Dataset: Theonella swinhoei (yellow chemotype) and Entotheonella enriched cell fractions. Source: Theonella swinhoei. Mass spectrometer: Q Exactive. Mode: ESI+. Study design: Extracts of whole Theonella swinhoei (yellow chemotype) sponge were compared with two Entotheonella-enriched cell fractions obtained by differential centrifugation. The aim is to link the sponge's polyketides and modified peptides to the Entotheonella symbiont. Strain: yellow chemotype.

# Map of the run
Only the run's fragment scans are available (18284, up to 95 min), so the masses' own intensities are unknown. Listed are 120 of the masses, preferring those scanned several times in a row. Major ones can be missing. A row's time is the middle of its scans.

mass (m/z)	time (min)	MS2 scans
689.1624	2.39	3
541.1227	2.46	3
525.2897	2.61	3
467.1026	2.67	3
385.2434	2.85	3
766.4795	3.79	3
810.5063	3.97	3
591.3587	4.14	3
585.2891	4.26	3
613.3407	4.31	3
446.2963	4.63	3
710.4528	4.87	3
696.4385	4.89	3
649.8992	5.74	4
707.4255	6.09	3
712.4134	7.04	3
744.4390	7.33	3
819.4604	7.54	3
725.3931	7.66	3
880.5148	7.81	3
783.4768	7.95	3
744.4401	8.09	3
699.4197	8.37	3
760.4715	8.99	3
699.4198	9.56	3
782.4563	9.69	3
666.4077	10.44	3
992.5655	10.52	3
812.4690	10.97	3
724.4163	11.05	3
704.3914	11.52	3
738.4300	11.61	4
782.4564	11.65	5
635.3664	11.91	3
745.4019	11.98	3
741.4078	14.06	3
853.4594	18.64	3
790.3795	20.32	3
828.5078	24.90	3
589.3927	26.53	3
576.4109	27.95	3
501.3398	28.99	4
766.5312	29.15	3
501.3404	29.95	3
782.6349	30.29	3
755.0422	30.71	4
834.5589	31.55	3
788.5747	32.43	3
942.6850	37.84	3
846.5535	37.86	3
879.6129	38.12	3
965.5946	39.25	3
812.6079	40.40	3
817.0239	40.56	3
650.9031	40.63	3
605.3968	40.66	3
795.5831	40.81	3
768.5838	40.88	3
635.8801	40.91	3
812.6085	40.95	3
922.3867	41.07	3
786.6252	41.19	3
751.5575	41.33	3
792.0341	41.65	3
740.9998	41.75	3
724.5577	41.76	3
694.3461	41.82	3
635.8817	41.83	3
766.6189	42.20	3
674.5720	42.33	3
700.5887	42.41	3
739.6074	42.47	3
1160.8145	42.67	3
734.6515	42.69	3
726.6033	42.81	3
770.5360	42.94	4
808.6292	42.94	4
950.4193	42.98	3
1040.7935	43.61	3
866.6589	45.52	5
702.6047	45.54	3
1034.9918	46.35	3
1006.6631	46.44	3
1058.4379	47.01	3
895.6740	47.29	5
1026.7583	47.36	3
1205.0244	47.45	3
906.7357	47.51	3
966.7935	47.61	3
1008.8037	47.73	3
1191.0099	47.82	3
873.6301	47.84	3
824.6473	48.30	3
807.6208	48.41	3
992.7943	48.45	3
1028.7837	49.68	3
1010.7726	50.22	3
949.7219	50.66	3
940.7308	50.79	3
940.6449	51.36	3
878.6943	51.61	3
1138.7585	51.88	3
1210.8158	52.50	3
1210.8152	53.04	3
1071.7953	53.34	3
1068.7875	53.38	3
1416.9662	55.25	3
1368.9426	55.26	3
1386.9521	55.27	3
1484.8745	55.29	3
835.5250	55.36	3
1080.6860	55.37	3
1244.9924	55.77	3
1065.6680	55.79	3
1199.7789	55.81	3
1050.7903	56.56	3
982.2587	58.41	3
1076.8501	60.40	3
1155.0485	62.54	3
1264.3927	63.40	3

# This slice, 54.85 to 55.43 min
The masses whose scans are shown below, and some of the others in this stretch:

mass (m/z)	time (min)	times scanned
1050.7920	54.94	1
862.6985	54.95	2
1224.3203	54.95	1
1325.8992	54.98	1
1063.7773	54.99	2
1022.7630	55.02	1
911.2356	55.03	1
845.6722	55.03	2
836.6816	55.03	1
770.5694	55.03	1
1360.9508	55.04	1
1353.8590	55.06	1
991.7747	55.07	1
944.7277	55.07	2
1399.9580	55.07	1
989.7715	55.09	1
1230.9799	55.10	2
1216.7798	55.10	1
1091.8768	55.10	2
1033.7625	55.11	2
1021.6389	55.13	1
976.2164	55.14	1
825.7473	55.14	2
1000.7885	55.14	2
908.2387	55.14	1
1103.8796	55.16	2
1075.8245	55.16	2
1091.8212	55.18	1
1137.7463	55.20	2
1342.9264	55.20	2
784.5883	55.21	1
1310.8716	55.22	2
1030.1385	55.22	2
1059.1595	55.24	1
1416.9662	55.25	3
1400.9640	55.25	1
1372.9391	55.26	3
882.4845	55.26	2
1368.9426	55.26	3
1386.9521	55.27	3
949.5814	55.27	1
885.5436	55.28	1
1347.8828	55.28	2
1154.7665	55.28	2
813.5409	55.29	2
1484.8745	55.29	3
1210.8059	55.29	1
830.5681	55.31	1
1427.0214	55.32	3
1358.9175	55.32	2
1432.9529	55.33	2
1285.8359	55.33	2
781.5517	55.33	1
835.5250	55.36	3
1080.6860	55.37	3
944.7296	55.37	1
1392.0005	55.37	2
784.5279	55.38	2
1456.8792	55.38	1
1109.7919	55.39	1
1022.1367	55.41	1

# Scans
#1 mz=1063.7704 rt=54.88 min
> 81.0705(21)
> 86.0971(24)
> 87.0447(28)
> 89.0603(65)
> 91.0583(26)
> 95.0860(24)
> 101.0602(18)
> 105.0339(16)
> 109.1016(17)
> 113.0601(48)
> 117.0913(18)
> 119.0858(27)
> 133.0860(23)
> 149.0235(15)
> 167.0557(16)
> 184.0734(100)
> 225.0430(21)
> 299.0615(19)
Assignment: By mass alone: 89.0603 C4H9O2+, 87.0447 C4H7O2+, 86.0971 C5H12N+, 81.0705 C6H9+.

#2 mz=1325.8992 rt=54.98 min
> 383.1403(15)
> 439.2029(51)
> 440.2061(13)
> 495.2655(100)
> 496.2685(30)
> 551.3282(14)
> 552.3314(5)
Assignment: [2M+H]+ of C42H63O4P, probably Tris(2,4-di-tert-butylphenyl)phosphate, CC(C)(C)c1ccc(OP(=O)(Oc2ccc(C(C)(C)C)cc2C(C)(C)C)Oc2ccc(C(C)(C)C)cc2C(C)(C)C)c(C(C)(C)C)c1. Class: Organic phosphoric acids and derivatives. Another ion of the same compound would help confirm this.

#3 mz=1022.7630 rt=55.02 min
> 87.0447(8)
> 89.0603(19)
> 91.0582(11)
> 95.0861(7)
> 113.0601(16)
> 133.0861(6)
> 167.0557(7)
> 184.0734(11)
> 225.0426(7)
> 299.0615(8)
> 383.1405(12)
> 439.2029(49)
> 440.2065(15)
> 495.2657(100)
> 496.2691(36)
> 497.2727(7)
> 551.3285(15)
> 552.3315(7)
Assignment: By mass alone: 89.0603 C4H9O2+, 87.0447 C4H7O2+.

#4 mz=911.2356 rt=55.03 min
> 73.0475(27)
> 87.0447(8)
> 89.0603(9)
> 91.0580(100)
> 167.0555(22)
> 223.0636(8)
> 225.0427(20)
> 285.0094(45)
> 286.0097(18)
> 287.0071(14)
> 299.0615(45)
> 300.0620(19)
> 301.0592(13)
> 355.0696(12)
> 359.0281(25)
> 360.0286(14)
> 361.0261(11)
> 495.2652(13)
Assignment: By mass alone: 89.0603 C4H9O2+, 87.0447 C4H7O2+.

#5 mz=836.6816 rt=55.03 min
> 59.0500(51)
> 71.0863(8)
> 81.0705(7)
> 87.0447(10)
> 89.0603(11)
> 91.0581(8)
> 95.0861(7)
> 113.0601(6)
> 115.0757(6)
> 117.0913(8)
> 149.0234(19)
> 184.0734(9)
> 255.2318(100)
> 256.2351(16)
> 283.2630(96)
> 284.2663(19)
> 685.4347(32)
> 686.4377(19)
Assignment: By mass alone: 89.0603 C4H9O2+, 87.0447 C4H7O2+, 81.0705 C6H9+, 71.0863 C5H11+, 59.0500 C3H7O+.

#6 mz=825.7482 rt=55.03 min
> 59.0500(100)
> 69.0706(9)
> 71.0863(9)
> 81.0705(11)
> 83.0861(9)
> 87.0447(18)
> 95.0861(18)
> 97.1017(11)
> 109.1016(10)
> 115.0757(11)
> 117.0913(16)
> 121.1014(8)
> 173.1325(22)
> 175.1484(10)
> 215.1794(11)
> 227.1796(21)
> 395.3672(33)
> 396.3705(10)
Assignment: Ion formula probably C58H97O2+.
Peak formulas, by exact mass: 59.0500: C3H7O+; 69.0706: C5H9+; 71.0863: C5H11+; 81.0705: C6H9+; 83.0861: C6H11+; 87.0447: C4H7O2+; 95.0861: C7H11+; 97.1017: C7H13+; 109.1016: C8H13+; 115.0757: C6H11O2+; 117.0913: C6H13O2+; 121.1014: C9H13+; 173.1325: C13H17+; 175.1484: C13H19+; 215.1794: C16H23+; 227.1796: C17H23+; 395.3672: C29H47+

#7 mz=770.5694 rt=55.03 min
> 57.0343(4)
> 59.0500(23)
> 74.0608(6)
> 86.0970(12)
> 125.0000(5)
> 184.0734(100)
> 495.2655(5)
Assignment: Ion formula C43H81NO8P+; adduct and structure open. Class: Glycerophospholipids.
Peak formulas, by exact mass: 57.0343: C3H5O+; 59.0500: C3H7O+; 74.0608: C3H8NO+; 86.0970: C5H12N+; 125.0000: C2H6O4P+; 184.0734: C5H15NO4P+

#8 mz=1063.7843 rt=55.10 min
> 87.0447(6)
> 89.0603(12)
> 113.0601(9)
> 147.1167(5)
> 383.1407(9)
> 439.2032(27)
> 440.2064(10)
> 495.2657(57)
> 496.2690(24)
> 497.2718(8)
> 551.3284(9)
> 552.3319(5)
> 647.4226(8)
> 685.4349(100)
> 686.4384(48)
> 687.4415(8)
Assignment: By mass alone: 89.0603 C4H9O2+, 87.0447 C4H7O2+.

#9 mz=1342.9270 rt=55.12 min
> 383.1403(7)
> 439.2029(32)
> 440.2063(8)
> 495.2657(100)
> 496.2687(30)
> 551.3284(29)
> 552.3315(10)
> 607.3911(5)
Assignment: [2M+NH4]+ of C42H63O4P, probably Tris(2,4-di-tert-butylphenyl)phosphate, CC(C)(C)c1ccc(OP(=O)(Oc2ccc(C(C)(C)C)cc2C(C)(C)C)Oc2ccc(C(C)(C)C)cc2C(C)(C)C)c(C(C)(C)C)c1. Class: Organic phosphoric acids and derivatives. Another ion of the same compound would help confirm this.

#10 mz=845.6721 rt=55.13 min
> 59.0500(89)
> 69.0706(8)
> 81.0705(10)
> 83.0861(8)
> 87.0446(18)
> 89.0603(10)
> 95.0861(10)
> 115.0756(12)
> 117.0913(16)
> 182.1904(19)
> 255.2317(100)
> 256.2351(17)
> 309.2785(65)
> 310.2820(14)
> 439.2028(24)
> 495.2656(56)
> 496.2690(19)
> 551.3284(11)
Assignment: By mass alone: 89.0603 C4H9O2+, 87.0446 C4H7O2+, 83.0861 C6H11+, 81.0705 C6H9+, 69.0706 C5H9+, 59.0500 C3H7O+.

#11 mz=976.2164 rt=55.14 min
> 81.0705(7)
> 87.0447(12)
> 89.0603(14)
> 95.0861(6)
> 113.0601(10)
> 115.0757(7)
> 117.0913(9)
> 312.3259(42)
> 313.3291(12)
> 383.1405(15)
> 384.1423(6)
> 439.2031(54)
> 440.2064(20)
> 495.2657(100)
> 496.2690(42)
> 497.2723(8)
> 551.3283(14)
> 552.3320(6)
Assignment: By mass alone: 89.0603 C4H9O2+, 87.0447 C4H7O2+, 81.0705 C6H9+.

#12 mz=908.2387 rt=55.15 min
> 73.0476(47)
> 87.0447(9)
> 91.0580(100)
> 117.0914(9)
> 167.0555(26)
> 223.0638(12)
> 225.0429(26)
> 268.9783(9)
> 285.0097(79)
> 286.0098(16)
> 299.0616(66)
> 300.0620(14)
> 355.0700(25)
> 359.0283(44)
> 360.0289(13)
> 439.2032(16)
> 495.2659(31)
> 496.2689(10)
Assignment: Reads as siloxane background ion.

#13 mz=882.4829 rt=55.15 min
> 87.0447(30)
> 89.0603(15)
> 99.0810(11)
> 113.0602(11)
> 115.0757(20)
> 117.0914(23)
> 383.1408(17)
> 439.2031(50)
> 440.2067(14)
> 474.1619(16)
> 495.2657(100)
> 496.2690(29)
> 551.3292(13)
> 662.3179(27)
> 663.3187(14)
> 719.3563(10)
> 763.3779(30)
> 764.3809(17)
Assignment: By mass alone: 89.0603 C4H9O2+, 87.0447 C4H7O2+.

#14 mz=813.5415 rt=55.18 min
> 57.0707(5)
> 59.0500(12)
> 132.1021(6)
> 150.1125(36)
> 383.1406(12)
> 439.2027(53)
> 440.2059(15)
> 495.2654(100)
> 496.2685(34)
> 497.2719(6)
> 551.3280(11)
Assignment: By mass alone: 150.1125 C6H16NO3+, 59.0500 C3H7O+.

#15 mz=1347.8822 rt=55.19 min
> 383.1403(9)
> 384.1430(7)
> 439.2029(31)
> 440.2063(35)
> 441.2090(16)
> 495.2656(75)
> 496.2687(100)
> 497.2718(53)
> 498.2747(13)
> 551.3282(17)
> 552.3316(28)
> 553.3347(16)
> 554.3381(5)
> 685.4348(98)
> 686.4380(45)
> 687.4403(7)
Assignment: [2M+Na]+ of C42H63O4P, probably Tris(2,4-di-tert-butylphenyl)phosphate, CC(C)(C)c1ccc(OP(=O)(Oc2ccc(C(C)(C)C)cc2C(C)(C)C)Oc2ccc(C(C)(C)C)cc2C(C)(C)C)c(C(C)(C)C)c1. Class: Organic phosphoric acids and derivatives. Another ion of the same compound would help confirm this.

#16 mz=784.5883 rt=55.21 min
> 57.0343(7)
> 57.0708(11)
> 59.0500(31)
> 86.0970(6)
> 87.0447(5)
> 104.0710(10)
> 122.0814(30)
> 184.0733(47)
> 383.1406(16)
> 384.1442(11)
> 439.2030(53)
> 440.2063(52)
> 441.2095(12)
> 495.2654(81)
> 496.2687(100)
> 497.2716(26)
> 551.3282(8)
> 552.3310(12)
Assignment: By mass alone: 122.0814 C4H12NO3+, 104.0710 C4H10NO2+, 87.0447 C4H7O2+, 86.0970 C5H12N+, 59.0500 C3H7O+, 57.0708 C4H9+, 57.0343 C3H5O+.

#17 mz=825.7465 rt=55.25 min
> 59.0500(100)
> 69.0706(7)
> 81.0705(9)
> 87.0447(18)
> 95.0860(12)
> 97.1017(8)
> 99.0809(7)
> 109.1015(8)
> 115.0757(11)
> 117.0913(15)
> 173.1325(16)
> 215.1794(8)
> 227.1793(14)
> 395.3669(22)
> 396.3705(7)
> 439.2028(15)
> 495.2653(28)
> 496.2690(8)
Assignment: Ion formula probably C58H97O2+.
Peak formulas, by exact mass: 59.0500: C3H7O+; 69.0706: C5H9+; 81.0705: C6H9+; 87.0447: C4H7O2+; 95.0860: C7H11+; 97.1017: C7H13+; 99.0809: C6H11O+; 109.1015: C8H13+; 115.0757: C6H11O2+; 117.0913: C6H13O2+; 173.1325: C13H17+; 215.1794: C16H23+; 227.1793: C17H23+; 395.3669: C29H47+

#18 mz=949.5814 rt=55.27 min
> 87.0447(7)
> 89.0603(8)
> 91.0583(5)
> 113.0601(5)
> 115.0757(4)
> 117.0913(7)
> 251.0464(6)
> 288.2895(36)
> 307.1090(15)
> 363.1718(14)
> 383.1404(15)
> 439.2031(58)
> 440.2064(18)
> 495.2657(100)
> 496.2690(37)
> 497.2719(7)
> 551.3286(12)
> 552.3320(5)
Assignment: By mass alone: 89.0603 C4H9O2+, 87.0447 C4H7O2+.

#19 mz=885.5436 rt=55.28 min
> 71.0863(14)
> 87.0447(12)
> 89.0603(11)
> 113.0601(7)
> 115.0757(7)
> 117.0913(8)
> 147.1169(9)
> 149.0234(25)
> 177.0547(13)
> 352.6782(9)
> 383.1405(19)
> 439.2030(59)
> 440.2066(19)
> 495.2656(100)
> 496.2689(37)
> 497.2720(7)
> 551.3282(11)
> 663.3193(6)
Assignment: By mass alone: 89.0603 C4H9O2+, 87.0447 C4H7O2+, 71.0863 C5H11+.

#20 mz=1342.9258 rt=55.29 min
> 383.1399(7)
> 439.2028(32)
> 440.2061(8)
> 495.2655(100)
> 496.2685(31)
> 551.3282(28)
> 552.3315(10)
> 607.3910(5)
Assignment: [2M+NH4]+ of C42H63O4P, probably Tris(2,4-di-tert-butylphenyl)phosphate, CC(C)(C)c1ccc(OP(=O)(Oc2ccc(C(C)(C)C)cc2C(C)(C)C)Oc2ccc(C(C)(C)C)cc2C(C)(C)C)c(C(C)(C)C)c1. Class: Organic phosphoric acids and derivatives. Another ion of the same compound would help confirm this.

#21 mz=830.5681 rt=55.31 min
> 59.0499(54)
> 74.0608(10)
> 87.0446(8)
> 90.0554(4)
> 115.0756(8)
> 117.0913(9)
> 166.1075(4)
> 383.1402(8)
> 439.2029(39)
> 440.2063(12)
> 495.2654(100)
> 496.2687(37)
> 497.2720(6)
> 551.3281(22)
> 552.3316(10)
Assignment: By mass alone: 87.0446 C4H7O2+, 74.0608 C3H8NO+, 59.0499 C3H7O+.

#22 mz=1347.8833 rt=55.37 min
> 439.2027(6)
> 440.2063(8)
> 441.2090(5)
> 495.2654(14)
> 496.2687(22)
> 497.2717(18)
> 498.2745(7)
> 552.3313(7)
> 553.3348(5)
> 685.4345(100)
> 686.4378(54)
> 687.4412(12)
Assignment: Ion formula C84H126NaO8P2+; adduct and structure open. Another ion of the same compound would help confirm this. Much of the strong signal is not assigned to this ion.

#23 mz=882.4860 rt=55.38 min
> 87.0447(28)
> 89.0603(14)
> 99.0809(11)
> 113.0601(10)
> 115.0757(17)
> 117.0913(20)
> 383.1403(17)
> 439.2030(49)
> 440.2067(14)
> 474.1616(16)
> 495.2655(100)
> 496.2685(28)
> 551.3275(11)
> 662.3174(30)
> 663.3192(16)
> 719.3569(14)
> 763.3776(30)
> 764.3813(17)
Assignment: By mass alone: 89.0603 C4H9O2+, 87.0447 C4H7O2+.

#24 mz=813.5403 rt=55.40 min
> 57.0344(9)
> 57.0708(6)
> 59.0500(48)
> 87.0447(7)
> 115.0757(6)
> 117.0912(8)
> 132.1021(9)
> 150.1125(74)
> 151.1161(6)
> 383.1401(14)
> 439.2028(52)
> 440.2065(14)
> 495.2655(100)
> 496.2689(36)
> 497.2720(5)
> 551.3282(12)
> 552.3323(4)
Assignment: By mass alone: 150.1125 C6H16NO3+, 87.0447 C4H7O2+, 59.0500 C3H7O+, 57.0708 C4H9+, 57.0344 C3H5O+.

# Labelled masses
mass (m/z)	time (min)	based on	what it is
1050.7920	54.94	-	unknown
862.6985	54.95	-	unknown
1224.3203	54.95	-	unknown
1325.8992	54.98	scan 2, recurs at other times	likely Tris(2,4-di-tert-butylphenyl)phosphate, C42H63O4P [2M+H]+, usually a lab contaminant (perhaps background, or a peak's tail)
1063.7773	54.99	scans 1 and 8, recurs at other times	unknown (perhaps background, or a peak's tail)
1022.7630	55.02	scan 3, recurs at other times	unknown (perhaps background, or a peak's tail)
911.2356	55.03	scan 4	unknown
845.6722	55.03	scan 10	unknown
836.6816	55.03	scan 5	unknown
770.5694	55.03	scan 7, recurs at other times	C43H81NO8P+ (perhaps background, or a peak's tail)
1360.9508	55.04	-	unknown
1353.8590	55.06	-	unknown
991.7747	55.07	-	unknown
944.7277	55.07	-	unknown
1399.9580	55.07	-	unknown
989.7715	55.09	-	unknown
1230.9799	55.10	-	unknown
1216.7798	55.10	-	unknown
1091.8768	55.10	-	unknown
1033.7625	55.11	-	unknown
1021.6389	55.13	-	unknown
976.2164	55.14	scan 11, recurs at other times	unknown (perhaps background, or a peak's tail)
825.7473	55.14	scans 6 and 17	tentatively C58H97O2+
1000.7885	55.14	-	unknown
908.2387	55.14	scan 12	probably a siloxane background ion
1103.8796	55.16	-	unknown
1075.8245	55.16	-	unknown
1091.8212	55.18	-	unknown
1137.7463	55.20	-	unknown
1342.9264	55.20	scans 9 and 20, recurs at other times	likely Tris(2,4-di-tert-butylphenyl)phosphate, C42H63O4P [2M+NH4]+, usually a lab contaminant (perhaps background, or a peak's tail)
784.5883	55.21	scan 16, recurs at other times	unknown (perhaps background, or a peak's tail)
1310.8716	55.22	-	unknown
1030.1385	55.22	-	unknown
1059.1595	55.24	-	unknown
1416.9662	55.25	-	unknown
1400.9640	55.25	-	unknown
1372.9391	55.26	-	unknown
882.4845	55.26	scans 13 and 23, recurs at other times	unknown (perhaps background, or a peak's tail)
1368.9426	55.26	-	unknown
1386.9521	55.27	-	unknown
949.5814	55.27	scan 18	unknown
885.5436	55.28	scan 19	unknown
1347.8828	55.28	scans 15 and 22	likely Tris(2,4-di-tert-butylphenyl)phosphate, C42H63O4P [2M+Na]+, usually a lab contaminant
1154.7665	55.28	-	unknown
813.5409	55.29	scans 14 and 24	unknown
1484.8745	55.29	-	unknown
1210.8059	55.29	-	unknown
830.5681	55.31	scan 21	unknown
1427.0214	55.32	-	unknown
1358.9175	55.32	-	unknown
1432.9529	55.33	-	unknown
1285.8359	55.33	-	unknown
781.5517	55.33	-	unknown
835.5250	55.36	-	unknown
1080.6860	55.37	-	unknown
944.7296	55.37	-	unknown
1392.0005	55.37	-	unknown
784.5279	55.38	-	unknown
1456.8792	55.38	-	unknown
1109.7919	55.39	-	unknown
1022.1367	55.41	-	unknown